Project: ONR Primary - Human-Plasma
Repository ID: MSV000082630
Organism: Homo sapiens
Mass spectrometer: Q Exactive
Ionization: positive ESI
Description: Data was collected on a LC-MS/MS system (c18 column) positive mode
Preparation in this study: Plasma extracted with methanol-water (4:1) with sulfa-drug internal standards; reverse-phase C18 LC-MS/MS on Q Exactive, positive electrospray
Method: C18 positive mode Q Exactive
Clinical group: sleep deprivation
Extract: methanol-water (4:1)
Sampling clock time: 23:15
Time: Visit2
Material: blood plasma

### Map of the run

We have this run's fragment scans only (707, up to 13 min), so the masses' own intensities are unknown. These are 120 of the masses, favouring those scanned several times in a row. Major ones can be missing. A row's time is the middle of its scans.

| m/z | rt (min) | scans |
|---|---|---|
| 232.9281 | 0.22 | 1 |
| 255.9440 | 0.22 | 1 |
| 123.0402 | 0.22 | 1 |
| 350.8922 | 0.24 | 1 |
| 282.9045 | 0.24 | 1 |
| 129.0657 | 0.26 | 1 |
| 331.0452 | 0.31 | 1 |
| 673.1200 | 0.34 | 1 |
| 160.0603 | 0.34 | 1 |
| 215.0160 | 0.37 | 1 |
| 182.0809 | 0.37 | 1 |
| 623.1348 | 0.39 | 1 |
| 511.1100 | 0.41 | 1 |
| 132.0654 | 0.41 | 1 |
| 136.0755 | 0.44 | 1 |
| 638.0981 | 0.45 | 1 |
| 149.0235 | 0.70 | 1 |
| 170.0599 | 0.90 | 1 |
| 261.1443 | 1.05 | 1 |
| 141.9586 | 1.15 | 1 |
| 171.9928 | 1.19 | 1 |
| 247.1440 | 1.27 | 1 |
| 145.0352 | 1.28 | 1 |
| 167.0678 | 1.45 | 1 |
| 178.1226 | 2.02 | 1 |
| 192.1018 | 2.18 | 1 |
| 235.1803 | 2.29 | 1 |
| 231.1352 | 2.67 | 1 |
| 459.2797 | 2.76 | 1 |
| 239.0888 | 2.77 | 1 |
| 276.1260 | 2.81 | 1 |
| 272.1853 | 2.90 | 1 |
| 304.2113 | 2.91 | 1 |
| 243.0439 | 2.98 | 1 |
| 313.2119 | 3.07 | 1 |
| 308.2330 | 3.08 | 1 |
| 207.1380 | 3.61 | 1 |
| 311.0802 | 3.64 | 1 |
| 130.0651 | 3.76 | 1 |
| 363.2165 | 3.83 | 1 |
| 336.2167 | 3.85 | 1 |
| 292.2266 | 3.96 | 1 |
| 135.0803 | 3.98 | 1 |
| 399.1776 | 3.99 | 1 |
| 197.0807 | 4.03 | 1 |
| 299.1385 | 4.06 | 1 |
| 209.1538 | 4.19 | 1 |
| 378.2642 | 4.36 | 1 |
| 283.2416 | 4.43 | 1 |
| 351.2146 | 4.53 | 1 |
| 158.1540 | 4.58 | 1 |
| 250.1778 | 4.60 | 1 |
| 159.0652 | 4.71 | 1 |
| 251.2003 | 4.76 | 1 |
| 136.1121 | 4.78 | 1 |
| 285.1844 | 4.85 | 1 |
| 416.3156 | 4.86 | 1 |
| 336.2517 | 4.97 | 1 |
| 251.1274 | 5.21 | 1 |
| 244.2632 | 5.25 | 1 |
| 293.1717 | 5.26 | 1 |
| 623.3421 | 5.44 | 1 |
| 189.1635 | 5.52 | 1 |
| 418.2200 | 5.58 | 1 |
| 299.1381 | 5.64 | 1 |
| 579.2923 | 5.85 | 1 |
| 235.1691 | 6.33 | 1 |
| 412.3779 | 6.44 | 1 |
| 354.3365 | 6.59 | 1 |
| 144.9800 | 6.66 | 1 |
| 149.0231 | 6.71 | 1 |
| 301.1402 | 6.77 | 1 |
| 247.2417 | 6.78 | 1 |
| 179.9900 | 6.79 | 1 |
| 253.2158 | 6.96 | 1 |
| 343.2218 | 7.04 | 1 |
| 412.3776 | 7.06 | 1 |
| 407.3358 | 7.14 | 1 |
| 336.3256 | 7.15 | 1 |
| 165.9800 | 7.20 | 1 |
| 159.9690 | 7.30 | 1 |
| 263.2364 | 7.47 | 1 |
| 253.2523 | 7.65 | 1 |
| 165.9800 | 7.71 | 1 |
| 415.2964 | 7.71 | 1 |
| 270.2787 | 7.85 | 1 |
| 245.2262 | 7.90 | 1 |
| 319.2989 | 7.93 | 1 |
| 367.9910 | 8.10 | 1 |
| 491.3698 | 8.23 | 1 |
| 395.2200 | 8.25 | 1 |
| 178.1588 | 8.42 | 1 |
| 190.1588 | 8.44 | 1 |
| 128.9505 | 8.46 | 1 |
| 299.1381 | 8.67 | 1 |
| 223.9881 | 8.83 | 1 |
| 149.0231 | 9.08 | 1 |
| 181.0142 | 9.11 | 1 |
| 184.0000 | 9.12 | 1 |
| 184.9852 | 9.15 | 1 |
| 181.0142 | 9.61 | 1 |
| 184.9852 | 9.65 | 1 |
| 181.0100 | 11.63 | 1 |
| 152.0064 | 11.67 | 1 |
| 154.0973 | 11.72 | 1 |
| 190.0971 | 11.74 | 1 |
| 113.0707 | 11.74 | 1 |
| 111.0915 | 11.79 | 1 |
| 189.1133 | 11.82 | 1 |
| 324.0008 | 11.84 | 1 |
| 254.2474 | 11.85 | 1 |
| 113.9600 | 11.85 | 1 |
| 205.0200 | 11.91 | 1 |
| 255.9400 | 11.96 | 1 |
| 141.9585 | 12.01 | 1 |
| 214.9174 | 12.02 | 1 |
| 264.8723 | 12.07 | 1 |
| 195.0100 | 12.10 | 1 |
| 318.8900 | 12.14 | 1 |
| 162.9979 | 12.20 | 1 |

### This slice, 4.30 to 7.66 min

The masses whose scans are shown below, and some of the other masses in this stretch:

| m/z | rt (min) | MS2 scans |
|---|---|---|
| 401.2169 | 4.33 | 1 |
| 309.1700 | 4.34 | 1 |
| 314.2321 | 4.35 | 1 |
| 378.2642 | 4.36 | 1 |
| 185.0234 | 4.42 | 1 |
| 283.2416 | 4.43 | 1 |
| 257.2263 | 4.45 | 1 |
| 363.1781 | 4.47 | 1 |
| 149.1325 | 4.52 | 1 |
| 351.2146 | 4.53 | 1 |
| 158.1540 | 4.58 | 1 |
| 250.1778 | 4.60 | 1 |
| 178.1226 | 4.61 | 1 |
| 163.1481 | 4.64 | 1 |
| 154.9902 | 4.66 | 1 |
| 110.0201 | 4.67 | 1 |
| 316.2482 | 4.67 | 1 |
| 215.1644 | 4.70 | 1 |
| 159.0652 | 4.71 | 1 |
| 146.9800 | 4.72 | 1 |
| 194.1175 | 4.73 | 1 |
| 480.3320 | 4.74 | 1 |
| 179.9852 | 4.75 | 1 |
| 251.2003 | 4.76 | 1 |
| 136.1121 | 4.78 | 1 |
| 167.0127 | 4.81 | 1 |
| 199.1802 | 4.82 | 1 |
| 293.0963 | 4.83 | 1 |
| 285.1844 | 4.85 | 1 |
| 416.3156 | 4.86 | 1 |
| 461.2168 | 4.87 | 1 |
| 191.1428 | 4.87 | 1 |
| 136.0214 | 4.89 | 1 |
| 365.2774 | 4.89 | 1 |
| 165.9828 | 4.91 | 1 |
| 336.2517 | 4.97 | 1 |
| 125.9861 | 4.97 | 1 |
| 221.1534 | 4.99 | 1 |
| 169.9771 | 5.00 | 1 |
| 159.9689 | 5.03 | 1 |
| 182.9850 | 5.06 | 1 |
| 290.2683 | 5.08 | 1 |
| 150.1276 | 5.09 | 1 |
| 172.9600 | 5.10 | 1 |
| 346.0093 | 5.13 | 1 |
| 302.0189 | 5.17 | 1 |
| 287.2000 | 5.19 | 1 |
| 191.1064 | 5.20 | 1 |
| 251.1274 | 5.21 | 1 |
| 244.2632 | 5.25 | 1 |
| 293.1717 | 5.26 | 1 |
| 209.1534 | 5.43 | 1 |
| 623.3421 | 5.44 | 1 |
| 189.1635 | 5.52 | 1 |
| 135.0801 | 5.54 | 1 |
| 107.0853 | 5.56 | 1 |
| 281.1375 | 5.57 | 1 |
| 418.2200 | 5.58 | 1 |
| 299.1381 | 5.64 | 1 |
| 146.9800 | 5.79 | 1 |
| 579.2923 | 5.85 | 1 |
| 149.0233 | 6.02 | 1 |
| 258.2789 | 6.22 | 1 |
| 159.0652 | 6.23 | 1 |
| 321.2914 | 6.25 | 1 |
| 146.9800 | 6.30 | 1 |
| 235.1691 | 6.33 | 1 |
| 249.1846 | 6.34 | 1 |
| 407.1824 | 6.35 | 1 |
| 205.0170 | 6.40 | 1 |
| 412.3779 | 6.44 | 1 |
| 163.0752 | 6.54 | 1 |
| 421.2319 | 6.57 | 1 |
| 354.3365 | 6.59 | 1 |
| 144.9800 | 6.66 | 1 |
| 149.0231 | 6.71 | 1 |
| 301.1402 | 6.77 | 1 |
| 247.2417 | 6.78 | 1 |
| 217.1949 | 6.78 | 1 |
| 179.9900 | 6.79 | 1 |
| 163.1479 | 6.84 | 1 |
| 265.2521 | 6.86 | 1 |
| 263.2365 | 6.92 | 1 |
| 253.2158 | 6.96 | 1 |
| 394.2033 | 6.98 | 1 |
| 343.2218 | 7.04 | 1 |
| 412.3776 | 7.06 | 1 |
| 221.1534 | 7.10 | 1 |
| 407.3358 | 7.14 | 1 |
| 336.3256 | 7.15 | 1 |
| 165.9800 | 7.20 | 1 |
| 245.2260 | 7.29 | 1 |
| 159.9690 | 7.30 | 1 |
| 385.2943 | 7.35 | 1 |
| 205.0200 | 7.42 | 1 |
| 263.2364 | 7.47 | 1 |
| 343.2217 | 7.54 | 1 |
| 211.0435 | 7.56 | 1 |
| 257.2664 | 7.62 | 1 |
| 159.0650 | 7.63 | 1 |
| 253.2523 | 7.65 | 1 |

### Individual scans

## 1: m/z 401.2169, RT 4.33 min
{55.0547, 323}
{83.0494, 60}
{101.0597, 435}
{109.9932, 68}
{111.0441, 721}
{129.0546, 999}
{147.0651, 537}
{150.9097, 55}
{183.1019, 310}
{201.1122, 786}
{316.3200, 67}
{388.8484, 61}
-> Composition C20H33O8+; not identified further. Class: Carboxylic acids and derivatives.
Annotated peaks:
- 55.0547 = C4H7+
- 83.0494 = C5H7O+
- 101.0597 = C5H9O2+
- 111.0441 = C6H7O2+
- 129.0546 = C6H9O3+
- 147.0651 = C6H11O4+
- 183.1019 = C10H15O3+
- 201.1122 = C10H17O4+

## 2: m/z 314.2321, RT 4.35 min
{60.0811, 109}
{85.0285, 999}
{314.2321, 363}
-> acylcarnitine; CAR 10:1; C17H31NO4; [M+H]+.
Annotated peaks:
- 60.0811 = C3H10N+
- 85.0285 = C4H5O2+
- 314.2321 = C17H32NO4+ (precursor)

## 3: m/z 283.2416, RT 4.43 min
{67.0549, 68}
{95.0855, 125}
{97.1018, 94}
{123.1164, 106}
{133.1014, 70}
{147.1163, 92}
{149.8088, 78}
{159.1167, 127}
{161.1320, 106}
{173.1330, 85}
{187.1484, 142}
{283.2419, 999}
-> Composition C21H31+; not identified further.
Annotated peaks:
- 67.0549 = C5H7+
- 95.0855 = C7H11+
- 97.1018 = C7H13+
- 123.1164 = C9H15+
- 133.1014 = C10H13+
- 147.1163 = C11H15+
- 159.1167 = C12H15+
- 161.1320 = C12H17+
- 173.1330 = C13H17+
- 187.1484 = C14H19+ (C7H12 lost)
- 283.2419 = C21H31+ (precursor)

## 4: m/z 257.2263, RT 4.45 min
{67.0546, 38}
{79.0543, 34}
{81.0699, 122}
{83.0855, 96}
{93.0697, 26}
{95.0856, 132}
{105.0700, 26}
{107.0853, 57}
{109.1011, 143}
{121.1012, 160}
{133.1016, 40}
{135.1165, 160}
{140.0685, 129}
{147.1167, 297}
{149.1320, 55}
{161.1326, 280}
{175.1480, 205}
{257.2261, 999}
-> Composition C19H29+; not identified further.
Chance of each structure:
- Androstane-3,17-diol, CC12CCC3C(CCC4CC(O)CCC43C)C1CCC2O as [M+H-2H2O]+, p=0.17
- CC12CCCC1C1CC=C3CC(O)CCC3(C)C1CC2 as [M+H-H2O]+, p=0.09
- CC12CCCC=C1CCC1C2CCC2(C)C(O)CCC12 as [M+H-H2O]+, p=0.09
- other, p=0.65
Annotated peaks:
- 67.0546 = C5H7+
- 79.0543 = C6H7+
- 81.0699 = C6H9+
- 83.0855 = C6H11+
- 93.0697 = C7H9+
- 95.0856 = C7H11+
- 105.0700 = C8H9+
- 107.0853 = C8H11+
- 109.1011 = C8H13+
- 121.1012 = C9H13+
- 133.1016 = C10H13+
- 135.1165 = C10H15+
- 147.1167 = C11H15+
- 149.1320 = C11H17+
- 161.1326 = C12H17+ (C7H12 lost)
- 175.1480 = C13H19+ (C6H10 lost)
- 257.2261 = C19H29+ (precursor)

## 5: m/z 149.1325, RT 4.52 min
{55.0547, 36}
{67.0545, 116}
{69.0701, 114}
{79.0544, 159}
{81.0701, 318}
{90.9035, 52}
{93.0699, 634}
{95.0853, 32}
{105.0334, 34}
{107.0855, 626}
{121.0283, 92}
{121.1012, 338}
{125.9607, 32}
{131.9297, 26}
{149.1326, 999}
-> Composition C11H17+; not identified further.
Annotated peaks:
- 55.0547 = C4H7+ (C7H10 lost)
- 67.0545 = C5H7+ (C6H10 lost)
- 69.0701 = C5H9+ (C6H8 lost)
- 79.0544 = C6H7+ (C5H10 lost)
- 81.0701 = C6H9+ (C5H8 lost)
- 93.0699 = C7H9+ (C4H8 lost)
- 95.0853 = C7H11+ (C4H6 lost)
- 107.0855 = C8H11+ (C3H6 lost)
- 121.1012 = C9H13+ (C2H4 lost)
- 149.1326 = C11H17+ (precursor)

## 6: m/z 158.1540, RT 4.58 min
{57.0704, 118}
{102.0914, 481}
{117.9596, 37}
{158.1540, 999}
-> Likely formula C9H19NO ([M+H]+, ion C9H20NO+).
Annotated peaks:
- 57.0704 = C4H9+
- 102.0914 = C5H12NO+ (C4H8 lost)
- 158.1540 = C9H20NO+ (precursor)

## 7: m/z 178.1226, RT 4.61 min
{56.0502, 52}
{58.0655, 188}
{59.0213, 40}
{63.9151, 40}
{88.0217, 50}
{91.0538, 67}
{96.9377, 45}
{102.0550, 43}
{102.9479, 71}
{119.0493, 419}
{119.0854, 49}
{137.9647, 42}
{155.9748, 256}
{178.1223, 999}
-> Composition C11H16NO+; not identified further.
Chance of each structure for C11H16NO [M]+:
- trimethyl(phenacyl)azanium, C[N+](C)(C)CC(=O)c1ccccc1, p=0.23
- (3-formylphenyl)methyl-trimethylazanium, C[N+](C)(C)Cc1cccc(C=O)c1, p=0.18
- (2-formylphenyl)methyl-trimethylazanium, C[N+](C)(C)Cc1ccccc1C=O, p=0.17
- (4-formylphenyl)methyl-trimethylazanium, C[N+](C)(C)Cc1ccc(C=O)cc1, p=0.04
- other, p=0.38
Annotated peaks:
- 56.0502 = C3H6N+
- 58.0655 = C3H8N+
- 91.0538 = C7H7+ (C4H9NO lost)
- 119.0493 = C8H7O+ (C3H9N lost)
- 119.0854 = C9H11+ (C2H5NO lost)
- 178.1223 = C11H16NO+ (precursor)

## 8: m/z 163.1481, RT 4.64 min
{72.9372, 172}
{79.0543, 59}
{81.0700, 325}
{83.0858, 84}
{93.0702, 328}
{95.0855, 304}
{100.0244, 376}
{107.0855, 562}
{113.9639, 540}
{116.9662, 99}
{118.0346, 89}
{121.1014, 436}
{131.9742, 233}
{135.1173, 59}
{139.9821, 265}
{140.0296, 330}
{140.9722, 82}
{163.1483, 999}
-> Composition C12H19+; not identified further.
Annotated peaks:
- 79.0543 = C6H7+ (C6H12 lost)
- 81.0700 = C6H9+ (C6H10 lost)
- 83.0858 = C6H11+ (C6H8 lost)
- 93.0702 = C7H9+ (C5H10 lost)
- 95.0855 = C7H11+ (C5H8 lost)
- 107.0855 = C8H11+ (C4H8 lost)
- 121.1014 = C9H13+ (C3H6 lost)
- 135.1173 = C10H15+ (C2H4 lost)
- 163.1483 = C12H19+ (precursor)

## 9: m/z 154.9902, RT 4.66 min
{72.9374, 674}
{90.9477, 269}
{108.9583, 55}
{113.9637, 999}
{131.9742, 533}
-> Reads as inorganic or metal-containing ion.

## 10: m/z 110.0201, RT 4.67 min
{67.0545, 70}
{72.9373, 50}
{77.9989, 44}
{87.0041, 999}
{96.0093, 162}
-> Reads as inorganic or metal-containing ion. This scan alone may not settle the call.

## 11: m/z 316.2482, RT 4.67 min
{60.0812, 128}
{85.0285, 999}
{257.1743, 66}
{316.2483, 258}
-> Lipid CAR 10:0 (C17H33NO4, [M+H]+), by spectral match. The spectrum gives chain length, not branching or attachment site. (acylcarnitine).
Annotated peaks:
- 60.0812 = C3H10N+
- 85.0285 = C4H5O2+
- 257.1743 = C14H25O4+ (C3H9N lost)
- 316.2483 = C17H34NO4+ (precursor)

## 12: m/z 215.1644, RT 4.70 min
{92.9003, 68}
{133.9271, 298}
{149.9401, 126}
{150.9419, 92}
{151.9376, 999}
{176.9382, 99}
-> Reads as inorganic or metal-containing ion.

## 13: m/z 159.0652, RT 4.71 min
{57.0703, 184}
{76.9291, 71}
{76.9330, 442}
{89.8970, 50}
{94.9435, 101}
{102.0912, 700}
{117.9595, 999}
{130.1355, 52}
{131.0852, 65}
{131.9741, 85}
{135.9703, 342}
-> Reads as inorganic or metal-containing ion.

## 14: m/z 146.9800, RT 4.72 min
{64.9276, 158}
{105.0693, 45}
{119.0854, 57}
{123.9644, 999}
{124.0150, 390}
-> Reads as inorganic or metal-containing ion. This scan alone may not settle the call.

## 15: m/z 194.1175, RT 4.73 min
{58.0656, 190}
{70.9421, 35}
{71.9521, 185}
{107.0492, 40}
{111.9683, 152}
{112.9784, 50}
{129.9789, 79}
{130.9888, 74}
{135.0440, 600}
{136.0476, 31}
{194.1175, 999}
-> Likely formula C11H16NO2 ([M]+, ion C11H16NO2+).
Chance of each structure for C11H16NO2 [M]+:
- (4-carboxyphenyl)methyl-trimethylazanium, C[N+](C)(C)Cc1ccc(C(=O)O)cc1, p=0.48
- (3-carboxyphenyl)methyl-trimethylazanium, C[N+](C)(C)Cc1cccc(C(=O)O)c1, p=0.03
- other, p=0.49
Annotated peaks:
- 58.0656 = C3H8N+
- 107.0492 = C7H7O+ (C4H9NO lost)
- 135.0440 = C8H7O2+ (C3H9N lost)
- 194.1175 = C11H16NO2+ (precursor)

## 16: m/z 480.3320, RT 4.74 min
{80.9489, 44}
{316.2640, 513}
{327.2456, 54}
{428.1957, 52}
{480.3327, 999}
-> Best ion formula, uncertain: C27H46NO6+.
Annotated peaks:
- 316.2640 = C21H34NO+
- 480.3327 = C27H46NO6+ (precursor)

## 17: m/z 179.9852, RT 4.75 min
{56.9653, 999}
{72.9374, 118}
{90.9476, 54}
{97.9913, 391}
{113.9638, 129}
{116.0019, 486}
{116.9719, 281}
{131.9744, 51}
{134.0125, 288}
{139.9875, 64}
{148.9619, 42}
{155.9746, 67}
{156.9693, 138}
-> Reads as inorganic or metal-containing ion.

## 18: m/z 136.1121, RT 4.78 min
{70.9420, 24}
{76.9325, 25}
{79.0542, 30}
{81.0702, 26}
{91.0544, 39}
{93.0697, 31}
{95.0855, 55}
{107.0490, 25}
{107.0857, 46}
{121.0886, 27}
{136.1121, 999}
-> Composition C9H14N+; not identified further.
Annotated peaks:
- 79.0542 = C6H7+ (C3H7N lost)
- 81.0702 = C6H9+ (C3H5N lost)
- 91.0544 = C7H7+ (C2H7N lost)
- 93.0697 = C7H9+ (C2H5N lost)
- 95.0855 = C7H11+ (C2H3N lost)
- 107.0857 = C8H11+ (CH3N lost)
- 121.0886 = C8H11N+•
- 136.1121 = C9H14N+ (precursor)

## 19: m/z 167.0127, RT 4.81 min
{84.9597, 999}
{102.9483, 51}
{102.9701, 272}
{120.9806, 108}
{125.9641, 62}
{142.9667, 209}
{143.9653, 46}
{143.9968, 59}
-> Reads as inorganic or metal-containing ion.

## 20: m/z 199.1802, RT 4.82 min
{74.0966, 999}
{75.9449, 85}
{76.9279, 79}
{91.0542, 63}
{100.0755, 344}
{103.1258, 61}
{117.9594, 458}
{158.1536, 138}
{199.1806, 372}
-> Likely formula C11H22N2O ([M+H]+, ion C11H23N2O+). Class: Organic carbonic acids and derivatives.
Chance of each structure for C11H22N2O [M+H]+:
- 3-cyclohexyl-1,1-diethylurea, CCN(CC)C(=O)NC1CCCCC1, p=0.18
- other, p=0.82
Annotated peaks:
- 74.0966 = C4H12N+
- 91.0542 = C7H7+
- 100.0755 = C5H10NO+ (C6H13N lost)
- 158.1536 = C9H20NO+ (C2H3N lost)
- 199.1806 = C11H23N2O+ (precursor)

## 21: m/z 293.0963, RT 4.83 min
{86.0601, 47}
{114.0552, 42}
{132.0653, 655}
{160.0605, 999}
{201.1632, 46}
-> EDTA, O=C(O)CN(CCN(CC(=O)O)CC(=O)O)CC(=O)O; C10H16N2O8, [M+H]+. No standard was run. Class: Carboxylic acids and derivatives.
Chance of each structure for C10H16N2O8 [M+H]+:
- EDTA, O=C(O)CN(CCN(CC(=O)O)CC(=O)O)CC(=O)O, p=0.94
- other, p=0.06
Annotated peaks:
- 86.0601 = C4H8NO+
- 114.0552 = C5H8NO2+
- 132.0653 = C5H10NO3+
- 160.0605 = C6H10NO4+

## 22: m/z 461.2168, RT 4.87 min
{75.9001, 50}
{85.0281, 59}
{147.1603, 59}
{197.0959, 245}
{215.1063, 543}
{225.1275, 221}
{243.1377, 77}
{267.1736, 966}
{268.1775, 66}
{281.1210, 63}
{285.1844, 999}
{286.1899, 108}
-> Likely formula C25H32O8 ([M+H]+, ion C25H33O8+).
Annotated peaks:
- 85.0281 = C4H5O2+
- 197.0959 = C14H13O+
- 215.1063 = C14H15O2+
- 225.1275 = C16H17O+
- 243.1377 = C16H19O2+
- 267.1736 = C19H23O+
- 285.1844 = C19H25O2+

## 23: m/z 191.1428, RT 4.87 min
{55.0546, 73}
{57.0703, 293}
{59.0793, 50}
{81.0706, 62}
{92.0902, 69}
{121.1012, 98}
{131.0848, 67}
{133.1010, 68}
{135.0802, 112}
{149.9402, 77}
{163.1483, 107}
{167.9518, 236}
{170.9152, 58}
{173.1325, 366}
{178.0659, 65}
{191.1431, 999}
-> Likely formula C13H18O ([M+H]+, ion C13H19O+).
Chance of each structure for C13H18O [M+H]+:
- 2-tert-butyl-4,6-dimethylbenzaldehyde, Cc1cc(C)c(C=O)c(C(C)(C)C)c1, p=0.06
- 2-tert-butyl-4,5-dimethylbenzaldehyde, Cc1cc(C=O)c(C(C)(C)C)cc1C, p=0.05
- other, p=0.89
Annotated peaks:
- 55.0546 = C4H7+
- 57.0703 = C4H9+
- 81.0706 = C6H9+
- 121.1012 = C9H13+ (C4H6O lost)
- 131.0848 = C10H11+ (C3H8O lost)
- 133.1010 = C10H13+ (C3H6O lost)
- 135.0802 = C9H11O+ (C4H8 lost)
- 163.1483 = C12H19+ (CO lost)
- 173.1325 = C13H17+ (H2O lost)
- 191.1431 = C13H19O+ (precursor)

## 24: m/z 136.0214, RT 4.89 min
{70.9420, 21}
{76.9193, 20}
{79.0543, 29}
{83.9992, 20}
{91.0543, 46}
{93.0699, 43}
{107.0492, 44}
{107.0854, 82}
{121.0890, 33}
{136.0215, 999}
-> Best ion formula, uncertain: C7H6NS+. This scan alone may not settle the call.

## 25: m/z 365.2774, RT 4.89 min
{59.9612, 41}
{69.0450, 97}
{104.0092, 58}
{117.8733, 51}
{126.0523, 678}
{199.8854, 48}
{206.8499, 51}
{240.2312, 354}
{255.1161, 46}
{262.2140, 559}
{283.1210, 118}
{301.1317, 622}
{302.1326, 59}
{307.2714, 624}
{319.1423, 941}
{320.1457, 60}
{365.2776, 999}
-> Best ion formula, uncertain: C19H38N2NaO3+.
Annotated peaks:
- 69.0450 = C3H5N2+
- 126.0523 = C4H9NNaO2+
- 240.2312 = C15H30NO+
- 262.2140 = C15H29NNaO+
- 307.2714 = C17H36N2NaO+ (C2H2O2 lost)
- 365.2776 = C19H38N2NaO3+ (precursor)

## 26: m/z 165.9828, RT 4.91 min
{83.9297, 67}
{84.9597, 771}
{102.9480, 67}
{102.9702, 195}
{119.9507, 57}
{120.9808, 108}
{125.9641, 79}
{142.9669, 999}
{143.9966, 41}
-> Reads as inorganic or metal-containing ion.

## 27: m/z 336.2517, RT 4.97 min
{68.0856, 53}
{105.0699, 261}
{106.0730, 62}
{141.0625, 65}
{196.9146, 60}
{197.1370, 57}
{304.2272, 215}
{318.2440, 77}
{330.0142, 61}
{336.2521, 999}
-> Best ion formula, uncertain: C20H34NO3+. This scan alone may not settle the call.
Annotated peaks:
- 105.0699 = C8H9+
- 304.2272 = C19H30NO2+ (CH4O lost)
- 336.2521 = C20H34NO3+ (precursor)

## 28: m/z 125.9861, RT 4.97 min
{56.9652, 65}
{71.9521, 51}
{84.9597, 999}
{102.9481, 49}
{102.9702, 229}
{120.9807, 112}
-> Likely calcium adduct ion: CaC3H4NO2+.

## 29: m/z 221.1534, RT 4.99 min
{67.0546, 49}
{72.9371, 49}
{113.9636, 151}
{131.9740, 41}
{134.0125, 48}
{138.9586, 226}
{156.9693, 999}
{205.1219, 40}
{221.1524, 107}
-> Composition C14H21O2+; not identified further. This scan alone may not settle the call. Some main peaks are unassigned, so the spectrum may be mixed.

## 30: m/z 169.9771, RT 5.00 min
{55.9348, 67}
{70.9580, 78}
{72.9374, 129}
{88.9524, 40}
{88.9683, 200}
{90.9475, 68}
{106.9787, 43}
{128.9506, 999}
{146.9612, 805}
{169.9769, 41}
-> Reads as inorganic or metal-containing ion.

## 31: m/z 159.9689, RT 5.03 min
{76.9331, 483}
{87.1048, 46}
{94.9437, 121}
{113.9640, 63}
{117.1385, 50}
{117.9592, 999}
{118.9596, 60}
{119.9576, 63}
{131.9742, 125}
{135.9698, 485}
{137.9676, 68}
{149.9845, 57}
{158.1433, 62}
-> Reads as inorganic or metal-containing ion.

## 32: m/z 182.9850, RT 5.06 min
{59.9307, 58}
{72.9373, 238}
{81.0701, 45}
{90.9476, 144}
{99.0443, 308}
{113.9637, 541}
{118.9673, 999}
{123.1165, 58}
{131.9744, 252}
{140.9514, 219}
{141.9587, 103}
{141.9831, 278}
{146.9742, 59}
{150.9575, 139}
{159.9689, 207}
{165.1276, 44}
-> Reads as inorganic or metal-containing ion.

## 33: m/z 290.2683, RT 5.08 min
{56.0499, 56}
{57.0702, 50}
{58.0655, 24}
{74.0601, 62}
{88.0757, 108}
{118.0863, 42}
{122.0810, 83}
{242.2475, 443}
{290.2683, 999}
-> Likely formula C16H35NO3 ([M+H]+, ion C16H36NO3+). Class: Organonitrogen compounds.
Chance of each structure for C16H35NO3 [M+H]+:
- N,N-bis(2-hydroxyethyl)dodecan-1-amine oxide, CCCCCCCCCCCC[N+]([O-])(CCO)CCO, p=0.49
- other, p=0.51
Annotated peaks:
- 56.0499 = C3H6N+
- 57.0702 = C4H9+
- 58.0655 = C3H8N+
- 74.0601 = C3H8NO+
- 88.0757 = C4H10NO+
- 118.0863 = C5H12NO2+
- 122.0810 = C4H12NO3+
- 242.2475 = C15H32NO+ (CH4O2 lost)
- 290.2683 = C16H36NO3+ (precursor)

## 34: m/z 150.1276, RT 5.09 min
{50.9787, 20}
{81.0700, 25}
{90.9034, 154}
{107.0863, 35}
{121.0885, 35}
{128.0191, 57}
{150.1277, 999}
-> Best ion formula, uncertain: C10H16N+.

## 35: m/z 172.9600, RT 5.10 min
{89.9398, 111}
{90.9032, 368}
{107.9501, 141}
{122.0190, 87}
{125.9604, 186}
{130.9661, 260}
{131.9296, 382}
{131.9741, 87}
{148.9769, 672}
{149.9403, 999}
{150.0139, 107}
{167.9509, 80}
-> Reads as inorganic or metal-containing ion.

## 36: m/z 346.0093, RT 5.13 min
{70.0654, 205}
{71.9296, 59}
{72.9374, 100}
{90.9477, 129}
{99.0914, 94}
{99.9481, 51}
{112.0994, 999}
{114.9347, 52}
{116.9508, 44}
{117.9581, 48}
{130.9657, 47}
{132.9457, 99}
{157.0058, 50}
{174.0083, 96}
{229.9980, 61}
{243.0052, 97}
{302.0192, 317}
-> Likely iron adduct ion: FeC10H14N2O8+.

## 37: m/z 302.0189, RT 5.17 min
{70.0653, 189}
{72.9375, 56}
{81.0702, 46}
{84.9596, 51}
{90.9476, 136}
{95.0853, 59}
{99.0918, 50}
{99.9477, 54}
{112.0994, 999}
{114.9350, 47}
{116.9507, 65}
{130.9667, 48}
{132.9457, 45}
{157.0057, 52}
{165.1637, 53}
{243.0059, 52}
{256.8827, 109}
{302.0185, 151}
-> By mass alone: 99.0918 C5H11N2+, 95.0853 C7H11+, 70.0653 C4H8N+. Possible markers: 70.0653 (proline immonium).

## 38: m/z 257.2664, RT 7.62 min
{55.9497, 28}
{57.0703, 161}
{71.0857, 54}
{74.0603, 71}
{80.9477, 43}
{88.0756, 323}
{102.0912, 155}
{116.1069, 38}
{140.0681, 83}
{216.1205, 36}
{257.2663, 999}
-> [M+H]+ of C16H33NO; probably Palmitamide, CCCCCCCCCCCCCCCC(N)=O or a near isomer. The selected precursor is its M+1 isotope peak.

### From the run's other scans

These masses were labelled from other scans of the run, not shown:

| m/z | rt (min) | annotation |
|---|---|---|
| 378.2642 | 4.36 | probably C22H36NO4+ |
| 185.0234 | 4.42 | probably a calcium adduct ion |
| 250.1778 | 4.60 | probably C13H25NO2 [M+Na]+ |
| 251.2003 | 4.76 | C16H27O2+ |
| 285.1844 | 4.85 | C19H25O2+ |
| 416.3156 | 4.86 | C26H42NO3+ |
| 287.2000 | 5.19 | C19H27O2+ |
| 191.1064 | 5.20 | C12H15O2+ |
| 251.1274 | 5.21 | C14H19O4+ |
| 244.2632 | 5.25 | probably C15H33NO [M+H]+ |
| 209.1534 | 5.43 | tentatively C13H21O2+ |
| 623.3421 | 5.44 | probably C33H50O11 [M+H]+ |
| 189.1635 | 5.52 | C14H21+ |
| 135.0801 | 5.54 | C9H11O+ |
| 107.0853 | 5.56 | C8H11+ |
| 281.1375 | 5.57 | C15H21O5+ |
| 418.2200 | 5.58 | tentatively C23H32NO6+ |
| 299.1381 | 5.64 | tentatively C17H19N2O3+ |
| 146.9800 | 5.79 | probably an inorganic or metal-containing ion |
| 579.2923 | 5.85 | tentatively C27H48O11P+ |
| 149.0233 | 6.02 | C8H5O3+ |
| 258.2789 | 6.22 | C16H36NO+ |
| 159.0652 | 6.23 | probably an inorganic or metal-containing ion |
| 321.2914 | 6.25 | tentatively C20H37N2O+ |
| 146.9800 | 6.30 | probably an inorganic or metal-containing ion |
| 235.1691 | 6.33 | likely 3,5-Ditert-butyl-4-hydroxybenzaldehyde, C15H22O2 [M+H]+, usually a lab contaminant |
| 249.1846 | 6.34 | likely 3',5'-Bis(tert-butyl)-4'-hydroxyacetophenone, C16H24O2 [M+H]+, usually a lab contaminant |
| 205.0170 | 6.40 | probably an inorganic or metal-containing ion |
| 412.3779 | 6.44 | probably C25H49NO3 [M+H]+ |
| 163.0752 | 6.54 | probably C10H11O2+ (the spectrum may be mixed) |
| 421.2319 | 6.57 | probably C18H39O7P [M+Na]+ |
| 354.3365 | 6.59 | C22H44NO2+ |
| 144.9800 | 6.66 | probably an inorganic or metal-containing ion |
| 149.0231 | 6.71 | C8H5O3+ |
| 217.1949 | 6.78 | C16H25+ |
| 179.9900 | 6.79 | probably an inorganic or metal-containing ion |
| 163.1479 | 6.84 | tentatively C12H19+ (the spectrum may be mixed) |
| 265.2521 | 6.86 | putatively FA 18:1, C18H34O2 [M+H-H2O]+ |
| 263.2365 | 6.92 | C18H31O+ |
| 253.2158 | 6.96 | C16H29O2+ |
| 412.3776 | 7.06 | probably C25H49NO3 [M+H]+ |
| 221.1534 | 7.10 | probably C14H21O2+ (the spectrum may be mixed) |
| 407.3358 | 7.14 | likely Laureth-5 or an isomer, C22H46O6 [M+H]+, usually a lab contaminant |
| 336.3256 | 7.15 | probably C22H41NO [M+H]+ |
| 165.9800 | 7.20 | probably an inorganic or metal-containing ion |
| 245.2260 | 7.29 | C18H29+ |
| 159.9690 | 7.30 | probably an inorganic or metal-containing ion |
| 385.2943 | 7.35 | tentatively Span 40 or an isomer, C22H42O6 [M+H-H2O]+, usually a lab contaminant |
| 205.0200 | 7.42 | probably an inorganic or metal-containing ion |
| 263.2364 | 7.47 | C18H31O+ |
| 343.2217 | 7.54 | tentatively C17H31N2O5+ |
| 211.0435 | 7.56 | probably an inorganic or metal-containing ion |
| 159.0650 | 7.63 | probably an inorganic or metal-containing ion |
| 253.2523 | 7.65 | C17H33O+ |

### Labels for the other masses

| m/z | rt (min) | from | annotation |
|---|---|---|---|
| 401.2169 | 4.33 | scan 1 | C20H33O8+ |
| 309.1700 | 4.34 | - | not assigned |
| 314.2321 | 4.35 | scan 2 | CAR 10:1, C17H31NO4 [M+H]+ |
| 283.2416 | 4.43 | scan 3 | C21H31+ |
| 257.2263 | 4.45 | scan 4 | C19H29+ |
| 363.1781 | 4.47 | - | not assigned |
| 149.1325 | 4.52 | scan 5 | C11H17+ |
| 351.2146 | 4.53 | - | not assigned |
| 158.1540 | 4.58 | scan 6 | probably C9H19NO [M+H]+ |
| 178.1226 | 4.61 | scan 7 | C11H16NO+ |
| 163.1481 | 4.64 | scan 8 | C12H19+ |
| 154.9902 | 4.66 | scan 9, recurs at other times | probably an inorganic or metal-containing ion (perhaps background, or a peak's tail) |
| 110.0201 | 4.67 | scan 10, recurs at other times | probably an inorganic or metal-containing ion (perhaps background, or a peak's tail) |
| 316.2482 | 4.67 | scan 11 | putatively CAR 10:0, C17H33NO4 [M+H]+ |
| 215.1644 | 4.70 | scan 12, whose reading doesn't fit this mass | not assigned |
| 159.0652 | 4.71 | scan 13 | probably an inorganic or metal-containing ion |
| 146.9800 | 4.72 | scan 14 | probably an inorganic or metal-containing ion |
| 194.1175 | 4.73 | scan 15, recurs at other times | probably C11H16NO2 [M]+ (perhaps background, or a peak's tail) |
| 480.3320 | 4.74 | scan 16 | tentatively C27H46NO6+ |
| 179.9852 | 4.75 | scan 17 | probably an inorganic or metal-containing ion |
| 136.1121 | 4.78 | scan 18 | C9H14N+ |
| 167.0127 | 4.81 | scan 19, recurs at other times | probably an inorganic or metal-containing ion (perhaps background, or a peak's tail) |
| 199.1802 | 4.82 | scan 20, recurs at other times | probably C11H22N2O [M+H]+ (perhaps background, or a peak's tail) |
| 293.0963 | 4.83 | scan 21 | EDTA, C10H16N2O8 [M+H]+, usually a lab contaminant |
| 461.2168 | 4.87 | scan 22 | probably C25H32O8 [M+H]+ |
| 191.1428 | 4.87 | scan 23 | probably C13H18O [M+H]+ |
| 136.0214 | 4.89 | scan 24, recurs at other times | tentatively C7H6NS+ (perhaps background, or a peak's tail) |
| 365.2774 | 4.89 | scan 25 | tentatively C19H38N2NaO3+ |
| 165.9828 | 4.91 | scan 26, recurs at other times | probably an inorganic or metal-containing ion (perhaps background, or a peak's tail) |
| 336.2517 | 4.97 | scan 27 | tentatively C20H34NO3+ |
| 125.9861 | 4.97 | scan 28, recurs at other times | probably a calcium adduct ion (perhaps background, or a peak's tail) |
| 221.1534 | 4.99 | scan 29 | probably C14H21O2+ (the spectrum may be mixed) |
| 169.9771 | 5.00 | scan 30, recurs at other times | probably an inorganic or metal-containing ion (perhaps background, or a peak's tail) |
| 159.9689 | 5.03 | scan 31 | probably an inorganic or metal-containing ion |
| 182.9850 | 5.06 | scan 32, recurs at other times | probably an inorganic or metal-containing ion (perhaps background, or a peak's tail) |
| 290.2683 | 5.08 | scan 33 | probably C16H35NO3 [M+H]+ |
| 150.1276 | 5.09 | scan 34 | tentatively C10H16N+ |
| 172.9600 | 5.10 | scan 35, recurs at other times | probably an inorganic or metal-containing ion (perhaps background, or a peak's tail) |
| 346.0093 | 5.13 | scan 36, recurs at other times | probably an iron adduct ion (perhaps background, or a peak's tail) |
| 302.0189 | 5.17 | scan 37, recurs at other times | not assigned (perhaps background, or a peak's tail) |
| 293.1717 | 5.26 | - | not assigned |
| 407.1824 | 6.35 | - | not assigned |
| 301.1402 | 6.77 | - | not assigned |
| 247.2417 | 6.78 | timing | probably [M+H-2H2O]+ of the molecule that gives 265.2521 (putatively FA 18:1) |
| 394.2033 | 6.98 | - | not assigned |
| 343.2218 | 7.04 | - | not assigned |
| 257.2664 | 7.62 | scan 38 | perhaps an isotope peak of C16H34NO+ |

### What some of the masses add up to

- At 6.86 min, 2 masses probably come from one molecule, putatively FA 18:1 (C18H34O2): 265.2521 [M+H-H2O]+ and 247.2417 [M+H-2H2O]+.